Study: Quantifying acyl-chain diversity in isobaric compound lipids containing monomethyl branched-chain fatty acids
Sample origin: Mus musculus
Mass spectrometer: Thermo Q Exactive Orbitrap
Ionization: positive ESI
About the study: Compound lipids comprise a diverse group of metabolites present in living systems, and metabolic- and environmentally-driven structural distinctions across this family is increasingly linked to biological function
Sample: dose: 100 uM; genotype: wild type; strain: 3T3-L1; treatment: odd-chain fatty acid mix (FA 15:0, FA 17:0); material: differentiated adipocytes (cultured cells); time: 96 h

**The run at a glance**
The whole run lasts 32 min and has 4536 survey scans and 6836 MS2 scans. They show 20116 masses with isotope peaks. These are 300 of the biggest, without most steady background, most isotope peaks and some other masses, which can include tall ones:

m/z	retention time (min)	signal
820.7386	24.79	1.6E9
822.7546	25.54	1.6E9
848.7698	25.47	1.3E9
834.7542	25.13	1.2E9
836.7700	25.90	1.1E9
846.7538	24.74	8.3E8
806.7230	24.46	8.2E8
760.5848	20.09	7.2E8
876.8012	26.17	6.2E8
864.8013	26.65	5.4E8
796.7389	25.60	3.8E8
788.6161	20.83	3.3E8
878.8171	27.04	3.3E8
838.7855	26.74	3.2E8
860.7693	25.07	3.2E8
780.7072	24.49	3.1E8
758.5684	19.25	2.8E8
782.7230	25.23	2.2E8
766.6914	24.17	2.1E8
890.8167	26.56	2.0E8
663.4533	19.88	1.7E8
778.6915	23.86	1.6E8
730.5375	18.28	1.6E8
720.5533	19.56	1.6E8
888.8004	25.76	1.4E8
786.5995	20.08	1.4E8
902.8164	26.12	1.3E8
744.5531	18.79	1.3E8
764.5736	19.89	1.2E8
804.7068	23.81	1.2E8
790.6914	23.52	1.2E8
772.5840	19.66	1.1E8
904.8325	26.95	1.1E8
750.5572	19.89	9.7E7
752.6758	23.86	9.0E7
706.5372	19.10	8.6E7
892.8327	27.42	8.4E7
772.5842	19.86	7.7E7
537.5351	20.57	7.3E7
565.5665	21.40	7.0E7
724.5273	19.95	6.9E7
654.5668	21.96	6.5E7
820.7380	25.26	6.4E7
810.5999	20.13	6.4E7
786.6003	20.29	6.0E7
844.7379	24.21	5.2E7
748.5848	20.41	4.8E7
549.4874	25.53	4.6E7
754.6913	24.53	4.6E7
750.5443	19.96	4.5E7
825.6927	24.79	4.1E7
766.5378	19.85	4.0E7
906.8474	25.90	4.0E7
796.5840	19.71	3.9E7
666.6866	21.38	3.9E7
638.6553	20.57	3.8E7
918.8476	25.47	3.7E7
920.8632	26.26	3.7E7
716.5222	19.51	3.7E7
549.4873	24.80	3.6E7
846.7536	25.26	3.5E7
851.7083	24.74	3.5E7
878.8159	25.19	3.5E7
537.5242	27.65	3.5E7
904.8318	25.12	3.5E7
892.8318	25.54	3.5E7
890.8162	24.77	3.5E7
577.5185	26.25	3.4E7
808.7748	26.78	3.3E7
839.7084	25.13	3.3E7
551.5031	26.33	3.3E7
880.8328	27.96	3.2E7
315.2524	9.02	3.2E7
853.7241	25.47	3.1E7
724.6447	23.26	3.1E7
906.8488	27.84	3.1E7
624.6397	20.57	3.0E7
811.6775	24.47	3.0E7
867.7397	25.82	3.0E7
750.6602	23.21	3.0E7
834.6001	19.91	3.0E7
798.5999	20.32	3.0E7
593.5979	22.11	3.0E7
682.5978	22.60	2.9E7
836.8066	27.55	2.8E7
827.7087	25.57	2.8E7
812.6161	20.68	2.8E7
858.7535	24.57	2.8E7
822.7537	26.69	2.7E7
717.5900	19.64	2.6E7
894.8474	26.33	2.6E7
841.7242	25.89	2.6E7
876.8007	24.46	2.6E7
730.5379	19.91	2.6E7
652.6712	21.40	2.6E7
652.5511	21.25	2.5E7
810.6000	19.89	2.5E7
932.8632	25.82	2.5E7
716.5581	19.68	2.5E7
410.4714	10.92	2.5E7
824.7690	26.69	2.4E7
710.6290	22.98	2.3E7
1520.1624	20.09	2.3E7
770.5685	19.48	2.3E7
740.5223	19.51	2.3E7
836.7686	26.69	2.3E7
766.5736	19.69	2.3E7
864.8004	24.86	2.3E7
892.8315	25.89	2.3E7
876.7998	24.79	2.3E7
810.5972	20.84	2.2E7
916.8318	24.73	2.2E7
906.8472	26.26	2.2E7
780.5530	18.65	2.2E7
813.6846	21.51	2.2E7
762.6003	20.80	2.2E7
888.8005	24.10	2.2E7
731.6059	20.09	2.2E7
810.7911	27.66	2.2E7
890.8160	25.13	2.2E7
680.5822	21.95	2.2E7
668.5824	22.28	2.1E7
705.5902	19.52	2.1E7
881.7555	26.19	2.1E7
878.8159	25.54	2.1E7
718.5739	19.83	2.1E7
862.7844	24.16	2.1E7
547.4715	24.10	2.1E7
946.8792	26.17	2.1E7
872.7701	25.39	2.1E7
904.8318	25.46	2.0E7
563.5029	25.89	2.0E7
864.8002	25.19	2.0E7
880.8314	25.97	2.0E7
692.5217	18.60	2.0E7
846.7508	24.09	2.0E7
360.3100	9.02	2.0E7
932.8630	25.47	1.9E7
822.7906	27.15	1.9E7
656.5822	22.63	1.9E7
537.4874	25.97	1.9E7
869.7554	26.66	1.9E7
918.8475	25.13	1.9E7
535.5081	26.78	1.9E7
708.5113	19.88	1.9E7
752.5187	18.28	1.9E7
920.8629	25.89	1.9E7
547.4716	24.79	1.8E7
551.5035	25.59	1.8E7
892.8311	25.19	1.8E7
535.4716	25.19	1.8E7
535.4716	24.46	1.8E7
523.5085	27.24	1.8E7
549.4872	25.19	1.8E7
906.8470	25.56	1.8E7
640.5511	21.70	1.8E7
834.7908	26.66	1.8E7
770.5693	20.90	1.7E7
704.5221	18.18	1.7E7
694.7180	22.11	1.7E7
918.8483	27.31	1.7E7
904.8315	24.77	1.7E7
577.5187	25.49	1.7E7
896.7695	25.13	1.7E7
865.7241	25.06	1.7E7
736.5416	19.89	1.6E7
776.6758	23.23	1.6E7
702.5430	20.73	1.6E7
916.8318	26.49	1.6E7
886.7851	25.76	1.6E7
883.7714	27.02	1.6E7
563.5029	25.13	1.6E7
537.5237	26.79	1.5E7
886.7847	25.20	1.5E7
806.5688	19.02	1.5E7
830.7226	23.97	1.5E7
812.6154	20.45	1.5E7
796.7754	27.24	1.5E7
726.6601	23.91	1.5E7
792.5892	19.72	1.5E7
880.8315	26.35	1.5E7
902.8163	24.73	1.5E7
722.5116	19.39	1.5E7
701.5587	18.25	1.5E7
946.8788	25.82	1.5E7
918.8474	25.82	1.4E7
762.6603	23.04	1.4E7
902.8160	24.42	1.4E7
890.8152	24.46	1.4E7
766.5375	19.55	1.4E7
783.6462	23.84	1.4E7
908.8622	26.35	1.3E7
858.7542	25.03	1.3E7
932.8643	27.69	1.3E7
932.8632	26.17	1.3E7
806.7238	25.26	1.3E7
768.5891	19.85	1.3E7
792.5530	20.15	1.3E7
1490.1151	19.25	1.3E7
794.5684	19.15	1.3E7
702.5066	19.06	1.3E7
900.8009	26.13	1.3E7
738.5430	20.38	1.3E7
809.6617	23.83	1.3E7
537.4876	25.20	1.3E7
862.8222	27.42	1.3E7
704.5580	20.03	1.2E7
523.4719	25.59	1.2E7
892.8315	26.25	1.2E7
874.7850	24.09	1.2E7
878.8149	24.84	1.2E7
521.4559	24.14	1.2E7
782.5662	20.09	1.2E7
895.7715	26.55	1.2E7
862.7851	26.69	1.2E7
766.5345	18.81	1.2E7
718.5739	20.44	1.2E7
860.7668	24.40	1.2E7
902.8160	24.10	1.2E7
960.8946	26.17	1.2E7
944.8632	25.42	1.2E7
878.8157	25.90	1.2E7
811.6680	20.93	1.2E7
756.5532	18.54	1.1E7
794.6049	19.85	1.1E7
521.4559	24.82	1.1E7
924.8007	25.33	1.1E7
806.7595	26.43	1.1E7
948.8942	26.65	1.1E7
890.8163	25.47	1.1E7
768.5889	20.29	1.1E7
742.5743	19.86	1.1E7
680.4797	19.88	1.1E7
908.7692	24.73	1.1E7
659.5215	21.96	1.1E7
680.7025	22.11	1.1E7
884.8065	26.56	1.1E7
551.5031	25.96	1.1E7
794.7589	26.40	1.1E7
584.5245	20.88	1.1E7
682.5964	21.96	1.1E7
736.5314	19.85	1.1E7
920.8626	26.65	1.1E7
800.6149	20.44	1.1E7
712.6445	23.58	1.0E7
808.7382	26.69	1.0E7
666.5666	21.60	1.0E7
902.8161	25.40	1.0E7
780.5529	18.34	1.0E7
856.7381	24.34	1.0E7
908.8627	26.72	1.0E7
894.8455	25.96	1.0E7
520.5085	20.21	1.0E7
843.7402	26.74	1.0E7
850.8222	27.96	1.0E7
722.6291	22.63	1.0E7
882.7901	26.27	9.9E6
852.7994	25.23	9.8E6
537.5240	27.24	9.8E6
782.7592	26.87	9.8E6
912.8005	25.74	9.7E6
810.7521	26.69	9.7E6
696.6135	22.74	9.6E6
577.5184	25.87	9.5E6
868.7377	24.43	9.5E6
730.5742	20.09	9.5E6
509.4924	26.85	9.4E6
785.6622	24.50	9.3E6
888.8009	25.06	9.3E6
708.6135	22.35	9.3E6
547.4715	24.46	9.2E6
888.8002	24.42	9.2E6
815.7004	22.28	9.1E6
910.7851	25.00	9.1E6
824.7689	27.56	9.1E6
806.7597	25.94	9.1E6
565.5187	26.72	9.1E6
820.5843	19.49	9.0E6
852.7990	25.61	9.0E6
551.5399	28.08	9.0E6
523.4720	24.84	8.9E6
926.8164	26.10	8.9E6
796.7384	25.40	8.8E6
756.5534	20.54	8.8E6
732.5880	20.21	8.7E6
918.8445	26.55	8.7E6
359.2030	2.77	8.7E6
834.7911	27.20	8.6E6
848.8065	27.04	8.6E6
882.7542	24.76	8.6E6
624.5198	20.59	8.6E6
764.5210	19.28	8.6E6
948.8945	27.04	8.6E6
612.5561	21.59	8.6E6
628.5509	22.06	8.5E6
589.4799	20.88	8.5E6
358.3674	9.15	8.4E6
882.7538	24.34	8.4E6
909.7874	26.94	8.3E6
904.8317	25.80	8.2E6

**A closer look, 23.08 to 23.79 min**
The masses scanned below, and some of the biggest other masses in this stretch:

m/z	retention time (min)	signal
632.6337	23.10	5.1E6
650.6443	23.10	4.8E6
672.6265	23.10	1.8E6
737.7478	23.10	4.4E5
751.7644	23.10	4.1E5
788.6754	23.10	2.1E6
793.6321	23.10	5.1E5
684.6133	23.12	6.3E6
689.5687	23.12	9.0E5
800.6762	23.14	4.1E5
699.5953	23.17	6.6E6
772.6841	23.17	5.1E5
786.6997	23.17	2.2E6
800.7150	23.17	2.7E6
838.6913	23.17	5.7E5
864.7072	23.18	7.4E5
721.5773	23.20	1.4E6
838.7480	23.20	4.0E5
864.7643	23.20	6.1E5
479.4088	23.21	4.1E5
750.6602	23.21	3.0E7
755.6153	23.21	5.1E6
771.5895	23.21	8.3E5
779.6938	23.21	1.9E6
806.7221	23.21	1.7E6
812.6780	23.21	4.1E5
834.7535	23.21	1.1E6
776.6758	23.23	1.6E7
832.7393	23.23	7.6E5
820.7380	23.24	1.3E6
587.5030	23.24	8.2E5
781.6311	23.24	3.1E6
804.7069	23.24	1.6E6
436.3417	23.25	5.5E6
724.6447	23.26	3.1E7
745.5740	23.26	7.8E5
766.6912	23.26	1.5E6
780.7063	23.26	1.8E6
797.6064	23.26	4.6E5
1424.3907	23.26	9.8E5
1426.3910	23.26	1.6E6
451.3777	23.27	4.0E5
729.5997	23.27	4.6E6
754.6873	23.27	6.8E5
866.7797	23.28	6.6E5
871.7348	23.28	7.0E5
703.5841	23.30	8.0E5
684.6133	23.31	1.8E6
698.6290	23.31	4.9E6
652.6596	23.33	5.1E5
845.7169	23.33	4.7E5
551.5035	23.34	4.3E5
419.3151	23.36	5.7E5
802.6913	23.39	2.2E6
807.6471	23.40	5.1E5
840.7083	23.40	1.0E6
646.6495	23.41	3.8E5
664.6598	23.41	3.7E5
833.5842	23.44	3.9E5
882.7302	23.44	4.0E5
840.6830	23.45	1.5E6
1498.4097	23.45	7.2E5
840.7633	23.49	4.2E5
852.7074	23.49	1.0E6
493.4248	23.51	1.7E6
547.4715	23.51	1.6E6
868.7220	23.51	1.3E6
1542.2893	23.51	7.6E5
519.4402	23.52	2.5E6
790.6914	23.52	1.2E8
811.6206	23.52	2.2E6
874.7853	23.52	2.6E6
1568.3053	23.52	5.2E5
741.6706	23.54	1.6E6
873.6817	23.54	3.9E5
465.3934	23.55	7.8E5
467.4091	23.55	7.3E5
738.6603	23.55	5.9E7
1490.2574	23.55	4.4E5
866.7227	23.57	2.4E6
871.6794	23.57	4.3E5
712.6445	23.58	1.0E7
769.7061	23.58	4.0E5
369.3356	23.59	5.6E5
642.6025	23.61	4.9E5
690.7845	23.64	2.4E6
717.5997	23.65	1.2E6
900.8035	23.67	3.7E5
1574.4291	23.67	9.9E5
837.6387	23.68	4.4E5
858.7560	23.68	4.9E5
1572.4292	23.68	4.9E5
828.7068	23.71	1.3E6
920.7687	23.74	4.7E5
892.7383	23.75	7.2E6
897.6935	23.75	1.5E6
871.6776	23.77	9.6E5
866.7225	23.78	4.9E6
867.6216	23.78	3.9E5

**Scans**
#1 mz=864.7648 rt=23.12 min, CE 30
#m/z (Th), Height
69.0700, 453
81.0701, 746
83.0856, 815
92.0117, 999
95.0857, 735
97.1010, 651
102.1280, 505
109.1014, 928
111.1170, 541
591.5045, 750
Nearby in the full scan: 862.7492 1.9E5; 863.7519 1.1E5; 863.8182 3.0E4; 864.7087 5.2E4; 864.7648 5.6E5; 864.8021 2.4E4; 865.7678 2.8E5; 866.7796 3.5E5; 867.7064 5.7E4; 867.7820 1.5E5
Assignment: Tentative composition C53H102NO7+. Likely class: Glycerolipids. This scan alone may not settle the call.
Peaks:
69.0700 C5H9+
81.0701 C6H9+
83.0856 C6H11+
95.0857 C7H11+
97.1010 C7H13+
109.1014 C8H13+
111.1170 C8H15+

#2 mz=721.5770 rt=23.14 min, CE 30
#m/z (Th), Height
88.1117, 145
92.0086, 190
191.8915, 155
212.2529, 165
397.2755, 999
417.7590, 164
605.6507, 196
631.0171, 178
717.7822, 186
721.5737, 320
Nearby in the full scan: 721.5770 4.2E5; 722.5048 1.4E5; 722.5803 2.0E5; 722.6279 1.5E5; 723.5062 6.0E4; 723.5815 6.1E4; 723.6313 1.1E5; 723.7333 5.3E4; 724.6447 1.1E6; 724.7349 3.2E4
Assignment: Tentative composition C42H82NaO5S+. Another ion of the same compound would help confirm this.

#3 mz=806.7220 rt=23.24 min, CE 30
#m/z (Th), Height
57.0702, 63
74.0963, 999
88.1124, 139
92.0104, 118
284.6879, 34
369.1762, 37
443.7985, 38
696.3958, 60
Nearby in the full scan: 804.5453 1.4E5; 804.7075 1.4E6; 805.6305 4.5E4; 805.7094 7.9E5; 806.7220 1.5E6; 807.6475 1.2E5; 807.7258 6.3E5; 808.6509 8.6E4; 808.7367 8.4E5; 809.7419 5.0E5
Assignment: Tentative composition C50H96NO6+. Likely class: Glycerolipids.
Peaks:
57.0702 C4H9+

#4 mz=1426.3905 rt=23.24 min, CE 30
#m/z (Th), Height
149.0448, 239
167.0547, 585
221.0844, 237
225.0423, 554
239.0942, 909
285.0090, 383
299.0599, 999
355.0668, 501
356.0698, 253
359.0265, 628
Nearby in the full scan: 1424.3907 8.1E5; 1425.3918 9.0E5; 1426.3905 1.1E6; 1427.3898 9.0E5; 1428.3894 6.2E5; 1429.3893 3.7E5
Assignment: Reads as siloxane background ion.

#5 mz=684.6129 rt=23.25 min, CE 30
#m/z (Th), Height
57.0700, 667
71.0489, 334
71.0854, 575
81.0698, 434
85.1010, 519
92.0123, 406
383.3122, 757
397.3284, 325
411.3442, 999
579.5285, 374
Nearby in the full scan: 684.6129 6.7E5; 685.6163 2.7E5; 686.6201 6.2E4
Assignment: The ion is C41H82NO6+. Likely class: Glycerolipids.
Peaks:
57.0700 C4H9+
71.0489 C4H7O+
71.0854 C5H11+
81.0698 C6H9+
85.1010 C6H13+

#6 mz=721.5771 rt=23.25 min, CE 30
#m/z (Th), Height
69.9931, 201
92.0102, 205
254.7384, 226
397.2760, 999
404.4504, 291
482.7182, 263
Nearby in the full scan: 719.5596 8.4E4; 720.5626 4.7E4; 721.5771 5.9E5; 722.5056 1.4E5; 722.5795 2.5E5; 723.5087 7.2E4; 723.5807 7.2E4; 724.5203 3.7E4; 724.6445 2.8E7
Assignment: Tentative composition C42H82NaO5S+. Another ion of the same compound would help confirm this.
Peaks:
397.2760 C23H41O3S+

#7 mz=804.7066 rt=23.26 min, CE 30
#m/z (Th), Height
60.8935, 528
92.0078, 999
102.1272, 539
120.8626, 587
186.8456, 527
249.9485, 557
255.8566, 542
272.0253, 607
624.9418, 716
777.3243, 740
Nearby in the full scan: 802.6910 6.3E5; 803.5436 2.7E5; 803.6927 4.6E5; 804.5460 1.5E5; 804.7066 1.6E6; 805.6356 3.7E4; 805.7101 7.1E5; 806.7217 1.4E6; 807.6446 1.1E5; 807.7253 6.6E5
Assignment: Tentative composition C50H94NO6+. This scan alone may not settle the call. Much of the strong signal is not assigned to this ion.

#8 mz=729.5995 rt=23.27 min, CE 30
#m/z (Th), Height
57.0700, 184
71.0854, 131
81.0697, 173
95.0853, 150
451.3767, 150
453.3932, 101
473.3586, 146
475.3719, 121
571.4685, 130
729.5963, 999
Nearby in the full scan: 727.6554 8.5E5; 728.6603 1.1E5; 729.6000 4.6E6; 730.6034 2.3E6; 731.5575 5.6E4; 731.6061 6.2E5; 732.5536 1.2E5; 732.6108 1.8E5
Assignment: Tentative composition C44H82NaO6+.
Peaks:
57.0700 C4H9+
71.0854 C5H11+
81.0697 C6H9+
95.0853 C7H11+
451.3767 C28H51O4+
453.3932 C28H53O4+
473.3586 C28H50NaO4+
571.4685 C35H64NaO4+
729.5963 C44H82NaO6+ (precursor)

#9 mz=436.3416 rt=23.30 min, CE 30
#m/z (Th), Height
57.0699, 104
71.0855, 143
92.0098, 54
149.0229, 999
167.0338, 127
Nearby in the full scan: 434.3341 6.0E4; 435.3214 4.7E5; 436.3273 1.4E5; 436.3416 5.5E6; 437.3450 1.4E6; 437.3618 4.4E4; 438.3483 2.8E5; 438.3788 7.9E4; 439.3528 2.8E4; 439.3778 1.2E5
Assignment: C26H46NO4+; most likely C26H42O4 as [M+NH4]+. No structure assigned. Likely class: Benzene and substituted derivatives.
Peaks:
57.0699 C4H9+
71.0855 C5H11+
149.0229 C8H5O3+
167.0338 C8H7O4+
Chance of each structure for C26H42O4 [M+NH4]+:
Dinonyl phthalate, CCCCCCCCCOC(=O)c1ccccc1C(=O)OCCCCCCCCC 0.11
Octyl decyl phthalate, CCCCCCCCCCOC(=O)c1ccccc1C(=O)OCCCCCCCC 0.05
1-O-heptyl 2-O-undecyl benzene-1,2-dicarboxylate, CCCCCCCCCCCOC(=O)c1ccccc1C(=O)OCCCCCCC 0.04
bis(2-ethylheptyl) benzene-1,2-dicarboxylate, CCCCCC(CC)COC(=O)c1ccccc1C(=O)OCC(CC)CCCCC 0.03
something else 0.77

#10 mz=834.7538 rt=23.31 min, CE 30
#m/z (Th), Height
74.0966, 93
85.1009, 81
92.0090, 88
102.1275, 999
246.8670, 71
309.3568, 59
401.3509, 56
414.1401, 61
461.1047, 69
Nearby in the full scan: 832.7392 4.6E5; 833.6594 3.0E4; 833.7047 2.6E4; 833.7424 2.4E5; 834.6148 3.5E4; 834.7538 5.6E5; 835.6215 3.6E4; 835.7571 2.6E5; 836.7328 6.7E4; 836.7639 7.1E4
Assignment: Tentative composition C52H100NO6+.
Peaks:
85.1009 C6H13+

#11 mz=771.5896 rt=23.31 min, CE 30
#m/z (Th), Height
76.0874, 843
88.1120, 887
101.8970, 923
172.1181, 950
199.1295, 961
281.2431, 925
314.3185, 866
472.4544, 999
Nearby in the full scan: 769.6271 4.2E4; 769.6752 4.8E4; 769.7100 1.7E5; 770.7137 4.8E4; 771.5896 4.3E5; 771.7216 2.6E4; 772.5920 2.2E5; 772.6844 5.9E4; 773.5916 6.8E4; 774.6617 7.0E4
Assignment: The ion is C46H84KO6+. Another ion of the same compound would help confirm this. Much of the strong signal is not assigned to this ion.

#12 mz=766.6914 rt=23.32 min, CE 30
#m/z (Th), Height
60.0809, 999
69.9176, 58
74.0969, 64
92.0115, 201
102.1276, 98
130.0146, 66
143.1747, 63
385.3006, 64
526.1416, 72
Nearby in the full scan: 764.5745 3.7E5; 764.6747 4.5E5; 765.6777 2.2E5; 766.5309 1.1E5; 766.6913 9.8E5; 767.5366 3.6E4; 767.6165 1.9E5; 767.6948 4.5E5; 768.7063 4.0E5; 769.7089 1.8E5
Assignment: Tentative composition C47H92NO6+. This scan alone may not settle the call.

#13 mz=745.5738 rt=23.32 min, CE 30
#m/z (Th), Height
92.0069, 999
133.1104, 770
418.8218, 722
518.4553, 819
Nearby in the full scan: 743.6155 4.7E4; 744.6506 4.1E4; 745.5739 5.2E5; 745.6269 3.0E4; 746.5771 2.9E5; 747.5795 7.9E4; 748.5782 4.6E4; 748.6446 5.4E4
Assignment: Elutes with scan 8, and the two masses fit one molecule, C44H82O6, as [M+Na]+ there and [M+K]+ here. So this ion is probably C44H82KO6+.

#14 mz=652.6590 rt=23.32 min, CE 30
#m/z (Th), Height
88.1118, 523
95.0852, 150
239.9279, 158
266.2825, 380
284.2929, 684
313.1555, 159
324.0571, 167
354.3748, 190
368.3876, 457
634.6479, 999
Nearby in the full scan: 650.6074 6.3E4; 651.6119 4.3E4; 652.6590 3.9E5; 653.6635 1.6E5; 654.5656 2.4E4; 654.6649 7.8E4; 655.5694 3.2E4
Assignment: C42H86NO3+; most likely C42H85NO3 as [M+H]+. No structure assigned. Likely class: Sphingolipids.
Peaks:
88.1118 C5H14N+
95.0852 C7H11+
368.3876 C24H50NO+
634.6479 C42H84NO2+ (H2O lost)

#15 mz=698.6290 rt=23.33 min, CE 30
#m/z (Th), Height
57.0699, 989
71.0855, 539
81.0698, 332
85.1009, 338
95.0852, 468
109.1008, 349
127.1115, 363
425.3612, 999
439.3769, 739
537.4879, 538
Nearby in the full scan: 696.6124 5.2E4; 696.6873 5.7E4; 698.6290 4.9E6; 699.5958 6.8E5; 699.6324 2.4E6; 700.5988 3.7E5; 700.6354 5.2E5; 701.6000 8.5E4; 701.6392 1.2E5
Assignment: [M+NH4]+ of TG 39:0, C42H80O6 (rule-based lipid annotation).
Peaks:
57.0699 C4H9+
71.0855 C5H11+
81.0698 C6H9+
85.1009 C6H13+
95.0852 C7H11+
109.1008 C8H13+
127.1115 C8H15O+
425.3612 C26H49O4+
439.3769 C27H51O4+
537.4879 C34H65O4+

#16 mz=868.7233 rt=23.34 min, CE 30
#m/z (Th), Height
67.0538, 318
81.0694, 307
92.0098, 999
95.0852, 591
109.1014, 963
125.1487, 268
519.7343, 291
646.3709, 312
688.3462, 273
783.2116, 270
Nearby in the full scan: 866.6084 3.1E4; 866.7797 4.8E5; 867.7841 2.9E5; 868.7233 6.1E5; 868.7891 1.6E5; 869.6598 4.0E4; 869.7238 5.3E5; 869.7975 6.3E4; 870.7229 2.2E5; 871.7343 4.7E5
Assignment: Fragments with one fitting formula: 109.1014 C8H13+, 95.0852 C7H11+, 81.0694 C6H9+, 67.0538 C5H7+.

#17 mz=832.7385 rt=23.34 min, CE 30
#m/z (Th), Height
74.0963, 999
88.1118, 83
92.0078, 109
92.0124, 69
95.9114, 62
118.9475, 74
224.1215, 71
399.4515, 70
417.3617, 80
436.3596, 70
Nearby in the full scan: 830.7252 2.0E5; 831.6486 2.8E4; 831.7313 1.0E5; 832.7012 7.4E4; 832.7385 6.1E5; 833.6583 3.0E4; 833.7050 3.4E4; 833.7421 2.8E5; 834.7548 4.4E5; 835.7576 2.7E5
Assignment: Tentative composition C52H98NO6+. This scan alone may not settle the call.

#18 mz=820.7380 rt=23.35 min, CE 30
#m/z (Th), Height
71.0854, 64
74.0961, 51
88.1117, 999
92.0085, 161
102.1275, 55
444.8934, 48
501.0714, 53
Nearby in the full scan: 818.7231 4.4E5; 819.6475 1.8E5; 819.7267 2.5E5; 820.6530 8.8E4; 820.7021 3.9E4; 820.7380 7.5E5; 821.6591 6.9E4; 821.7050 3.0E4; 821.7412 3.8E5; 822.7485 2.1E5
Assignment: Tentative composition C51H98NO6+.
Peaks:
71.0854 C5H11+

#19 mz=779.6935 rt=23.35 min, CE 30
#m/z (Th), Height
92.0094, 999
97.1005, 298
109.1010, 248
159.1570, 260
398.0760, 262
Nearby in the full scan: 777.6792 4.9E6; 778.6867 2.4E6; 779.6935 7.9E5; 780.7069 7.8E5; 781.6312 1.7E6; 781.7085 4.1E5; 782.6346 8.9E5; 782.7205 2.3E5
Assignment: Fragments with one fitting formula: 109.1010 C8H13+, 97.1005 C7H13+.

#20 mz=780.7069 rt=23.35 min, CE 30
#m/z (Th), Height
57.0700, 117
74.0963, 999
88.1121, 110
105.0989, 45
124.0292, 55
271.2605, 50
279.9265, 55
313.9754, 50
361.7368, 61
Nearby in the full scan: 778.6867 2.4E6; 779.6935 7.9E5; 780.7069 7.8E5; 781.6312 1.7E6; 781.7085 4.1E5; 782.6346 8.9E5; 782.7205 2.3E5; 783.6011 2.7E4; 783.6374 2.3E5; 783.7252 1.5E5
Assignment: Tentative composition C48H94NO6+.
Peaks:
57.0700 C4H9+

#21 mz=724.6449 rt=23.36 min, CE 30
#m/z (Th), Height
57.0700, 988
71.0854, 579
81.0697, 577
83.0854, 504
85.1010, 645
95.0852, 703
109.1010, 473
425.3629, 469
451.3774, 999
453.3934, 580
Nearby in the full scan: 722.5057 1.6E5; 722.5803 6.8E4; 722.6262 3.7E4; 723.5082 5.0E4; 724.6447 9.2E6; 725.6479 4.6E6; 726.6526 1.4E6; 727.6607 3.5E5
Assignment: Appears at about the same time as scan 8, and the two masses fit one molecule, C44H82O6, as [M+Na]+ there and [M+NH4]+ here. [M+NH4]+ of TG 41:1, C44H82O6 (rule-based lipid annotation).
Peaks:
57.0700 C4H9+
71.0854 C5H11+
81.0697 C6H9+
83.0854 C6H11+
85.1010 C6H13+
95.0852 C7H11+
109.1010 C8H13+
425.3629 C26H49O4+
451.3774 C28H51O4+
453.3934 C28H53O4+

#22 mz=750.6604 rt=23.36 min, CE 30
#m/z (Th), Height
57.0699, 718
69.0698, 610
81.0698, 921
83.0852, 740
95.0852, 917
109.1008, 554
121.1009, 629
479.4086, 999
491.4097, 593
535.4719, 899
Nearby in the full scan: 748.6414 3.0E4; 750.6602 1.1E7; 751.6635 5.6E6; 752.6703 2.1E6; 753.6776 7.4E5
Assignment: Elutes with scan 11, and the two masses fit one molecule, C46H84O6, as [M+K]+ there and [M+NH4]+ here. So this ion is probably C46H88NO6+.
Peaks:
57.0699 C4H9+
69.0698 C5H9+
81.0698 C6H9+
83.0852 C6H11+
95.0852 C7H11+
109.1008 C8H13+
121.1009 C9H13+
479.4086 C30H55O4+
491.4097 C31H55O4+
535.4719 C34H63O4+

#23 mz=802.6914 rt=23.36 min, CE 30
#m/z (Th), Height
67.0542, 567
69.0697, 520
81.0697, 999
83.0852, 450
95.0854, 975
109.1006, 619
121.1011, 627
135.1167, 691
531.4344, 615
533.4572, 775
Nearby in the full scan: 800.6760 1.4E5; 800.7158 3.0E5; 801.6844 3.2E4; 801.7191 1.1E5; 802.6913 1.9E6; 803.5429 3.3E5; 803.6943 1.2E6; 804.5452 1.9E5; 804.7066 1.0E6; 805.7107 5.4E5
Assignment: The ion is C50H92NO6+. Likely class: Glycerolipids.
Peaks:
67.0542 C5H7+
69.0697 C5H9+
81.0697 C6H9+
83.0852 C6H11+
95.0854 C7H11+
109.1006 C8H13+
121.1011 C9H13+
135.1167 C10H15+
533.4572 C34H61O4+

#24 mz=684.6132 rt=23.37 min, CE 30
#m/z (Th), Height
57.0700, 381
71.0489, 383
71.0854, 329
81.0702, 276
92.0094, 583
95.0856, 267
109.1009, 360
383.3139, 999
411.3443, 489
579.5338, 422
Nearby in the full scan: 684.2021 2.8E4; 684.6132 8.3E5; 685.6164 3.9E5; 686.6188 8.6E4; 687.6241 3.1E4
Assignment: Tentative composition C41H82NO6+.
Peaks:
57.0700 C4H9+
71.0489 C4H7O+
71.0854 C5H11+
81.0702 C6H9+
95.0856 C7H11+
109.1009 C8H13+
383.3139 C23H43O4+
579.5338 C37H71O4+

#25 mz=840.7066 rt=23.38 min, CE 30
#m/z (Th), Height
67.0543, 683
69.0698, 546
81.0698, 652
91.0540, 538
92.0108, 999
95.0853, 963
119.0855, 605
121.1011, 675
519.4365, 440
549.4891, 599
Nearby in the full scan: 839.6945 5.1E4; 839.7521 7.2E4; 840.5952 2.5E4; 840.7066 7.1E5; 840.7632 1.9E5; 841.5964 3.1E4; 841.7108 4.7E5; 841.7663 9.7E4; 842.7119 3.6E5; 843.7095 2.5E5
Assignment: The ion is C53H94NO6+. Likely class: Glycerolipids.
Peaks:
67.0543 C5H7+
69.0698 C5H9+
81.0698 C6H9+
91.0540 C7H7+
95.0853 C7H11+
119.0855 C9H11+
121.1011 C9H13+
549.4891 C38H63NO+•

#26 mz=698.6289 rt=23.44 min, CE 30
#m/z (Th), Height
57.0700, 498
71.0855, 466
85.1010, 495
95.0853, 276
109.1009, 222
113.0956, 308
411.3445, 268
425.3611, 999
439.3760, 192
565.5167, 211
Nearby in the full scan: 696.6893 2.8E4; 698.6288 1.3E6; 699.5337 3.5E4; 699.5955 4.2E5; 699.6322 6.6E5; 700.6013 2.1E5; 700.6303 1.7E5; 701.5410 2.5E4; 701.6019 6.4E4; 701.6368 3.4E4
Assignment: [M+NH4]+ of TG 39:0, C42H80O6 (rule-based lipid annotation).
Peaks:
57.0700 C4H9+
71.0855 C5H11+
85.1010 C6H13+
95.0853 C7H11+
109.1009 C8H13+
113.0956 C7H13O+
425.3611 C26H49O4+
439.3760 C27H51O4+
565.5167 C36H69O4+

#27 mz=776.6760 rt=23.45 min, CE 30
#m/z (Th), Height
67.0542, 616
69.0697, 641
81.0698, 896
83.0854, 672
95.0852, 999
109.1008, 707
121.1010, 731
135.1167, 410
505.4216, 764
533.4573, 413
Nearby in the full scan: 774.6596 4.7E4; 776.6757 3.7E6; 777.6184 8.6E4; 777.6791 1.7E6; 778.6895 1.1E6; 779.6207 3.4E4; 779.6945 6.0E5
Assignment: Level 3: TG 45:3 | C48H86O6 | [M+NH4]+.
Peaks:
67.0542 C5H7+
69.0697 C5H9+
81.0698 C6H9+
83.0854 C6H11+
95.0852 C7H11+
109.1008 C8H13+
121.1010 C9H13+
135.1167 C10H15+

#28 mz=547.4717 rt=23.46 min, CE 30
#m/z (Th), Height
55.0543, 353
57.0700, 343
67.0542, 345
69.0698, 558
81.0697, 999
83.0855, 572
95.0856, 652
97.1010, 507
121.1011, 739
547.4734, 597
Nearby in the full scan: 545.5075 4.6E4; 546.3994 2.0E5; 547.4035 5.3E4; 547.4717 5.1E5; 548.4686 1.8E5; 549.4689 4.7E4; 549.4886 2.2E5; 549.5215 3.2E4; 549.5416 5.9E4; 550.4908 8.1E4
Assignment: The ion is C35H63O4+. Likely class: Glycerolipids.
Peaks:
55.0543 C4H7+
57.0700 C4H9+
67.0542 C5H7+
69.0698 C5H9+
81.0697 C6H9+
83.0855 C6H11+
95.0856 C7H11+
97.1010 C7H13+
121.1011 C9H13+
547.4734 C35H63O4+ (precursor)

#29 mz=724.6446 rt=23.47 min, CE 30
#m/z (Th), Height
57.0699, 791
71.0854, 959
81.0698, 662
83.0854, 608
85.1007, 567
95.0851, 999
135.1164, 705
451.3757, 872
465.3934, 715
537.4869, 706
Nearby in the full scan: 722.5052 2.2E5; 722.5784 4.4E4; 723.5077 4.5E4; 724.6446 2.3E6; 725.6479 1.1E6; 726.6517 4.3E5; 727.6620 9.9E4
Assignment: Elutes with scan 8, and the two masses fit one molecule, C44H82O6, as [M+Na]+ there and [M+NH4]+ here. Level 3: TG 41:1 | C44H82O6 | [M+NH4]+. Sum composition; the individual chains are not resolved.
Peaks:
57.0699 C4H9+
71.0854 C5H11+
81.0698 C6H9+
83.0854 C6H11+
85.1007 C6H13+
95.0851 C7H11+
135.1164 C10H15+
451.3757 C28H51O4+
465.3934 C29H53O4+
537.4869 C34H65O4+

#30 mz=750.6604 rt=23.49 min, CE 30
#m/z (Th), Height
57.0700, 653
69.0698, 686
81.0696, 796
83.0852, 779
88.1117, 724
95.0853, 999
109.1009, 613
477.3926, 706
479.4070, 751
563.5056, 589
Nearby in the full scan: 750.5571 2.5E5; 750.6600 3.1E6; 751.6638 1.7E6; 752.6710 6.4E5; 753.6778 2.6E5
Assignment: Elutes with scan 11, and together they fit one molecule, C46H84O6, as [M+K]+ there and [M+NH4]+ here. That would make the ion C46H88NO6+.
Peaks:
57.0700 C4H9+
69.0698 C5H9+
81.0696 C6H9+
83.0852 C6H11+
95.0853 C7H11+
109.1009 C8H13+
477.3926 C30H53O4+
479.4070 C30H55O4+

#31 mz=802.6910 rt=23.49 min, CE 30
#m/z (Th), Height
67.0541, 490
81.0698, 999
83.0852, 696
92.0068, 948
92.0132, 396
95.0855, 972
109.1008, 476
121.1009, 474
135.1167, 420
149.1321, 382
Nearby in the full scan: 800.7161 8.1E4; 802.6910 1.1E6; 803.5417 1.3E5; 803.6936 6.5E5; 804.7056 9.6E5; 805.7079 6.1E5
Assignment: The ion is C50H92NO6+. Likely class: Glycerolipids.
Peaks:
67.0541 C5H7+
81.0698 C6H9+
83.0852 C6H11+
95.0855 C7H11+
109.1008 C8H13+
121.1009 C9H13+
135.1167 C10H15+
149.1321 C11H17+

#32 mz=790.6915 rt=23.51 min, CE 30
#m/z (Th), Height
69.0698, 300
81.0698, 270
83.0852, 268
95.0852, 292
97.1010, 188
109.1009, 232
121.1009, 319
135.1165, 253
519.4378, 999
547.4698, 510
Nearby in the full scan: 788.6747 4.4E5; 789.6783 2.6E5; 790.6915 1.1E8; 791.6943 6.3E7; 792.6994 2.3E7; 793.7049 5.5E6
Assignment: Lipid: TG 46:3 (C49H88O6, [M+NH4]+).
Peaks:
69.0698 C5H9+
81.0698 C6H9+
83.0852 C6H11+
95.0852 C7H11+
97.1010 C7H13+
109.1009 C8H13+
121.1009 C9H13+
135.1165 C10H15+
519.4378 C33H59O4+
547.4698 C35H63O4+

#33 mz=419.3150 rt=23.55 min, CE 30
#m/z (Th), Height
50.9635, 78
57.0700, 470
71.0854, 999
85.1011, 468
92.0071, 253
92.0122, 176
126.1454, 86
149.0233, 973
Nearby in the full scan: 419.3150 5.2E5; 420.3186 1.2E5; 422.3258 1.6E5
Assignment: The ion is C26H43O4+. Likely class: Benzene and substituted derivatives.
Peaks:
57.0700 C4H9+
71.0854 C5H11+
85.1011 C6H13+
149.0233 C8H5O3+

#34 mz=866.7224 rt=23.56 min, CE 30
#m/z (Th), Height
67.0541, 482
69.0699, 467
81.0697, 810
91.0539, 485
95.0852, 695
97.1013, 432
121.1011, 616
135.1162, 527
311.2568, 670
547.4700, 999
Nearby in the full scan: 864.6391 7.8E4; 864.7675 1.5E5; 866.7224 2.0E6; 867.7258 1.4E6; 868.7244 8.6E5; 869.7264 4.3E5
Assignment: [M+NH4]+ of TG 52:7, C55H92O6 (rule-based lipid annotation).
Peaks:
67.0541 C5H7+
69.0699 C5H9+
81.0697 C6H9+
91.0539 C7H7+
95.0852 C7H11+
97.1013 C7H13+
121.1011 C9H13+
135.1162 C10H15+
311.2568 C19H35O3+
547.4700 C35H63O4+

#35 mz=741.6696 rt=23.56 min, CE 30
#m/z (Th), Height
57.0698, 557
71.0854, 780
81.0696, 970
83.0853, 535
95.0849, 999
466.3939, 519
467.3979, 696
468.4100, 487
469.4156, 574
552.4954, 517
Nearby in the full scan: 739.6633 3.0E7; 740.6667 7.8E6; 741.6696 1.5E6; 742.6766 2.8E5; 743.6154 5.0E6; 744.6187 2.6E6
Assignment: Tentative composition C44H89N2O6+. Another ion of the same compound would help confirm this.
Peaks:
57.0698 C4H9+
71.0854 C5H11+
81.0696 C6H9+
83.0853 C6H11+
95.0849 C7H11+

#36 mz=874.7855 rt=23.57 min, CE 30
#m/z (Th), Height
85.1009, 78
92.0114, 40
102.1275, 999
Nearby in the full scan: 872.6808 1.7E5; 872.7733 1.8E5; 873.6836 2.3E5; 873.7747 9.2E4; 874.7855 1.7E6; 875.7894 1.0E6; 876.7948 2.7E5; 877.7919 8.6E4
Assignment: The ion is C55H104NO6+. Likely class: Glycerolipids.
Peaks:
85.1009 C6H13+

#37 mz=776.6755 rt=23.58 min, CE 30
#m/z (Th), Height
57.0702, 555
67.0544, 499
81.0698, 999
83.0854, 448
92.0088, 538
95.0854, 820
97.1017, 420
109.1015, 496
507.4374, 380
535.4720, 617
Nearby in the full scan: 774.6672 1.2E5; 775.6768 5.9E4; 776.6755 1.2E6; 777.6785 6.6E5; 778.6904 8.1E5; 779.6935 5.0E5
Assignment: The ion is C48H90NO6+. Likely class: Glycerolipids.
Peaks:
57.0702 C4H9+
67.0544 C5H7+
81.0698 C6H9+
83.0854 C6H11+
95.0854 C7H11+
97.1017 C7H13+
109.1015 C8H13+
535.4720 C34H63O4+

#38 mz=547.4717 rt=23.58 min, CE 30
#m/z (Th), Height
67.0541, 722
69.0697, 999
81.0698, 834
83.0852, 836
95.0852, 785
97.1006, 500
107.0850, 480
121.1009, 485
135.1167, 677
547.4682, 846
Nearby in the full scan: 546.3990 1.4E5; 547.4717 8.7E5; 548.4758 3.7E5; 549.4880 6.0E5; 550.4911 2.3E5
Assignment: The ion is C35H63O4+. Likely class: Glycerolipids.
Peaks:
67.0541 C5H7+
69.0697 C5H9+
81.0698 C6H9+
83.0852 C6H11+
95.0852 C7H11+
97.1006 C7H13+
107.0850 C8H11+
121.1009 C9H13+
135.1167 C10H15+
547.4682 C35H63O4+ (precursor)

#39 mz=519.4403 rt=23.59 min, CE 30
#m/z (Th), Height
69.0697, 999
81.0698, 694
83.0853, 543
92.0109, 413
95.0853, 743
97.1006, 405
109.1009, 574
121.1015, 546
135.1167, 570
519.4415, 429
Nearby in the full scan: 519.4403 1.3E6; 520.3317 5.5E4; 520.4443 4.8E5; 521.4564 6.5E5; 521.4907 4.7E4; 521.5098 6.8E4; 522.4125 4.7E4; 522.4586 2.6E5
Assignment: The ion is C33H59O4+. Likely class: Glycerolipids. Possibly formed in the source.
Peaks:
69.0697 C5H9+
81.0698 C6H9+
83.0853 C6H11+
95.0853 C7H11+
97.1006 C7H13+
109.1009 C8H13+
121.1015 C9H13+
135.1167 C10H15+
519.4415 C33H59O4+ (precursor)

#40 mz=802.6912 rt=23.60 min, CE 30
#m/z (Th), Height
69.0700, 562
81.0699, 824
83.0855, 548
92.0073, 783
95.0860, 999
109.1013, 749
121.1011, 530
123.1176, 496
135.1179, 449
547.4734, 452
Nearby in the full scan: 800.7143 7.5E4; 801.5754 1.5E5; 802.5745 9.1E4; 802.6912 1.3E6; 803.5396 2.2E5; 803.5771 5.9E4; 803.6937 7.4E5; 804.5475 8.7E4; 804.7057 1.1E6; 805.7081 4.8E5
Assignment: The ion is C50H92NO6+. Likely class: Glycerolipids.
Peaks:
69.0700 C5H9+
81.0699 C6H9+
83.0855 C6H11+
95.0860 C7H11+
109.1013 C8H13+
121.1011 C9H13+

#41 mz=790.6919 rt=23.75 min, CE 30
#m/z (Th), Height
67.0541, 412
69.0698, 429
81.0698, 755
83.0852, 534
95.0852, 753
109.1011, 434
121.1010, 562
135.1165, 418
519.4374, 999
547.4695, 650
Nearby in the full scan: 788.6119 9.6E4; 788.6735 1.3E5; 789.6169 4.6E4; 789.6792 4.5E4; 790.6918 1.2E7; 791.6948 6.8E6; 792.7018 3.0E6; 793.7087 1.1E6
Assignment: Lipid: TG 46:3 (C49H88O6, [M+NH4]+).
Peaks:
67.0541 C5H7+
69.0698 C5H9+
81.0698 C6H9+
83.0852 C6H11+
95.0852 C7H11+
109.1011 C8H13+
121.1010 C9H13+
135.1165 C10H15+
547.4695 C35H63O4+

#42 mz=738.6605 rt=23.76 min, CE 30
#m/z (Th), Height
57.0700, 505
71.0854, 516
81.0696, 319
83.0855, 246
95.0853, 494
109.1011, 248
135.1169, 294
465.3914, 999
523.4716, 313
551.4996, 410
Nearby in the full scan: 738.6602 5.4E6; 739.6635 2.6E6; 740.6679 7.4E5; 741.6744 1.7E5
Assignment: Level 3: TG 42:1 | C45H84O6 | [M+NH4]+.
Peaks:
57.0700 C4H9+
71.0854 C5H11+
81.0696 C6H9+
83.0855 C6H11+
95.0853 C7H11+
109.1011 C8H13+
135.1169 C10H15+
465.3914 C29H53O4+
523.4716 C33H63O4+

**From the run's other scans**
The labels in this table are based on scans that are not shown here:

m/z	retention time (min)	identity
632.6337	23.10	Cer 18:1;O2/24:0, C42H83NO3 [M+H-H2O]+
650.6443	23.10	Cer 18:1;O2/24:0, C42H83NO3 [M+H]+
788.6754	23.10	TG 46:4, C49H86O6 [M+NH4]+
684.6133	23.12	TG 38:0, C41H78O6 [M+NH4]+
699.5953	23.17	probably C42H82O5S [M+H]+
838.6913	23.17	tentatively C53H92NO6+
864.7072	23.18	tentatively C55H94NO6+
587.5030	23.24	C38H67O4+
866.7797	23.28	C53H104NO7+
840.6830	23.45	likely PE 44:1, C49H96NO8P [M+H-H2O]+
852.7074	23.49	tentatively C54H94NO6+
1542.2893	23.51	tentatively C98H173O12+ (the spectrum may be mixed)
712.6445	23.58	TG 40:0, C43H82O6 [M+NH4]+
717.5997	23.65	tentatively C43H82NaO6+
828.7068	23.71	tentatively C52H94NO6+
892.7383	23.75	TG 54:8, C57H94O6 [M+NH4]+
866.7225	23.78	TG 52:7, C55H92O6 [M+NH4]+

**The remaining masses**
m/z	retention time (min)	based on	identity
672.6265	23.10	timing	probably [M+Na]+ of the molecule that gives 650.6443 (Cer 18:1;O2/24:0)
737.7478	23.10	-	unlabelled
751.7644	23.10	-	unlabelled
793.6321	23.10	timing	probably [M+Na]+ of the molecule that gives 788.6754 (TG 46:4)
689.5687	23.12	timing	probably [M+Na]+ of the molecule that gives 684.6133 (TG 38:0)
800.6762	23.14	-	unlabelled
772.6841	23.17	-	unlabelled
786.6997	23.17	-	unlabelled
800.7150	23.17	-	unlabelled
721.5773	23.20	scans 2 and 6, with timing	probably [M+Na]+ of the molecule that gives 699.5953 (C42H82O5S)
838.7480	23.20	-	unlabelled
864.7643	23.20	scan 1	tentatively C53H102NO7+
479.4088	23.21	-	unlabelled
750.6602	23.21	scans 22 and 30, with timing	probably [M+NH4]+ of the molecule that gives 771.5895 (C46H84O6)
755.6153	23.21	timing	probably [M+Na]+ of the molecule that gives 771.5895 (C46H84O6)
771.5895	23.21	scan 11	probably C46H84KO6+ (the spectrum may be mixed), which with 755.6153 and 750.6602 fits [M+K]+ of C46H84O6
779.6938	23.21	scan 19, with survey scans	probably an isotope peak of 776.6758
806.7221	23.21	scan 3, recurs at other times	tentatively C50H96NO6+ (perhaps background, or a peak's tail)
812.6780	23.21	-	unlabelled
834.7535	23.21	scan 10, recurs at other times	tentatively C52H100NO6+ (perhaps background, or a peak's tail)
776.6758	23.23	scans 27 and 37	TG 45:3, C48H86O6 [M+NH4]+
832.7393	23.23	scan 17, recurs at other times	tentatively C52H98NO6+ (perhaps background, or a peak's tail)
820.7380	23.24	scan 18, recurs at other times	tentatively C51H98NO6+ (perhaps background, or a peak's tail)
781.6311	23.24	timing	probably [M+Na]+ of the molecule that gives 776.6758 (TG 45:3)
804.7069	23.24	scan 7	tentatively C50H94NO6+ (the spectrum may be mixed)
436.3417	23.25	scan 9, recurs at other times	probably C26H42O4 [M+NH4]+ (perhaps background, or a peak's tail)
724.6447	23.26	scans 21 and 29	TG 41:1, C44H82O6 [M+NH4]+
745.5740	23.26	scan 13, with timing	probably [M+K]+ of the molecule that gives 724.6447 (TG 41:1)
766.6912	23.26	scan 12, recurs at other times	tentatively C47H92NO6+ (perhaps background, or a peak's tail)
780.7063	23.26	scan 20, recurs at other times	tentatively C48H94NO6+ (perhaps background, or a peak's tail)
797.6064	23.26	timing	probably [M+K]+ of the molecule that gives 776.6758 (TG 45:3)
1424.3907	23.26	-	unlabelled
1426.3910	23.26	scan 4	probably a siloxane background ion
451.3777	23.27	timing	probably an in-source fragment of the molecule that gives 724.6447 (TG 41:1)
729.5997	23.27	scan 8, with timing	probably [M+Na]+ of the molecule that gives 724.6447 (TG 41:1)
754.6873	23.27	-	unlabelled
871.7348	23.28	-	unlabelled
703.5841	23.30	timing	probably [M+Na]+ of the molecule that gives 698.6290 (TG 39:0)
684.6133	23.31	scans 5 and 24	C41H82NO6+
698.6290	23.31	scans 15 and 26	TG 39:0, C42H80O6 [M+NH4]+
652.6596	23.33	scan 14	probably C42H85NO3 [M+H]+
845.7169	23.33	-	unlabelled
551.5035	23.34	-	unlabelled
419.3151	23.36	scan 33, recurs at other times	C26H43O4+ (perhaps background, or a peak's tail)
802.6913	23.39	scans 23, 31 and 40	C50H92NO6+
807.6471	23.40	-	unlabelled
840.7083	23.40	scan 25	C53H94NO6+
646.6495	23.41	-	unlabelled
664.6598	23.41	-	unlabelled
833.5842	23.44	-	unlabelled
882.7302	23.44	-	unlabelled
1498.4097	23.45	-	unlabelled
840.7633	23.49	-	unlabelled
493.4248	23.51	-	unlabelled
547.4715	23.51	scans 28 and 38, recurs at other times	C35H63O4+ (perhaps background, or a peak's tail)
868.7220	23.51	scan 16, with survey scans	probably an isotope peak of 866.7227
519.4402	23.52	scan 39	C33H59O4+
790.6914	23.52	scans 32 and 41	TG 46:3, C49H88O6 [M+NH4]+
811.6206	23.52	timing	probably [M+K]+ of the molecule that gives 790.6914 (TG 46:3)
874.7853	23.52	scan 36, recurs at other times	C55H104NO6+ (perhaps background, or a peak's tail)
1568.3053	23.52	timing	probably [2M+Na]+ of the molecule that gives 790.6914 (TG 46:3)
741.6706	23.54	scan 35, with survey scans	probably an isotope peak of 738.6603, and not the ion that its scan alone suggests
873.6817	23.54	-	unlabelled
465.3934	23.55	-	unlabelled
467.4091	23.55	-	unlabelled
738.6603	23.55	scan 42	TG 42:1, C45H84O6 [M+NH4]+
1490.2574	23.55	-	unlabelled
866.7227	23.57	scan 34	TG 52:7, C55H92O6 [M+NH4]+
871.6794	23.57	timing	probably [M+Na]+ of the molecule that gives 866.7227 (TG 52:7)
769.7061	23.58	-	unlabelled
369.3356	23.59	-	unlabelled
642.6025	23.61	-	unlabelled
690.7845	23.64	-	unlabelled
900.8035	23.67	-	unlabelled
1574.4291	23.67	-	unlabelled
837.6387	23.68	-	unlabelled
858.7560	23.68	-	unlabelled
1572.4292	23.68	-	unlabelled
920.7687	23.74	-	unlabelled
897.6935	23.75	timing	probably [M+Na]+ of the molecule that gives 892.7383 (TG 54:8)
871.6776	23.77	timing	probably [M+Na]+ of the molecule that gives 866.7225 (TG 52:7)
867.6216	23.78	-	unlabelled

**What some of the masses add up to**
- At 23.10 min, 2 masses probably come from one molecule, Cer 18:1;O2/24:0 (C42H83NO3): 650.6443 [M+H]+ and 672.6265 [M+Na]+.
- At 23.10 min, 2 masses probably come from one molecule, TG 46:4 (C49H86O6): 788.6754 [M+NH4]+ and 793.6321 [M+Na]+.
- At 23.12 min, 2 masses probably come from one molecule, TG 38:0 (C41H78O6): 684.6133 [M+NH4]+ and 689.5687 [M+Na]+.
- At 23.17 min, 2 masses probably come from one molecule, C42H82O5S: 699.5953 [M+H]+ and 721.5773 [M+Na]+.
- At 23.21 min, 3 masses probably come from one molecule, C46H84O6: 771.5895 [M+K]+, 755.6153 [M+Na]+ and 750.6602 [M+NH4]+.
- At 23.23 min, 3 masses probably come from one molecule, TG 45:3 (C48H86O6): 776.6758 [M+NH4]+, 781.6311 [M+Na]+ and 797.6064 [M+K]+.
- At 23.26 min, 4 masses probably come from one molecule, TG 41:1 (C44H82O6): 724.6447 [M+NH4]+, 729.5997 [M+Na]+, 745.5740 [M+K]+ and 451.3777 fragment.
- At 23.31 min, 2 masses probably come from one molecule, TG 39:0 (C42H80O6): 698.6290 [M+NH4]+ and 703.5841 [M+Na]+.
- At 23.52 min, 3 masses probably come from one molecule, TG 46:3 (C49H88O6): 790.6914 [M+NH4]+, 811.6206 [M+K]+ and 1568.3053 [2M+Na]+.
- At 23.57 min, 2 masses probably come from one molecule, TG 52:7 (C55H92O6): 866.7227 [M+NH4]+ and 871.6794 [M+Na]+.
- At 23.75 min, 2 masses probably come from one molecule, TG 54:8 (C57H94O6): 892.7383 [M+NH4]+ and 897.6935 [M+Na]+.
- At 23.78 min, 2 masses probably come from one molecule, TG 52:7 (C55H92O6): 866.7225 [M+NH4]+ and 871.6776 [M+Na]+.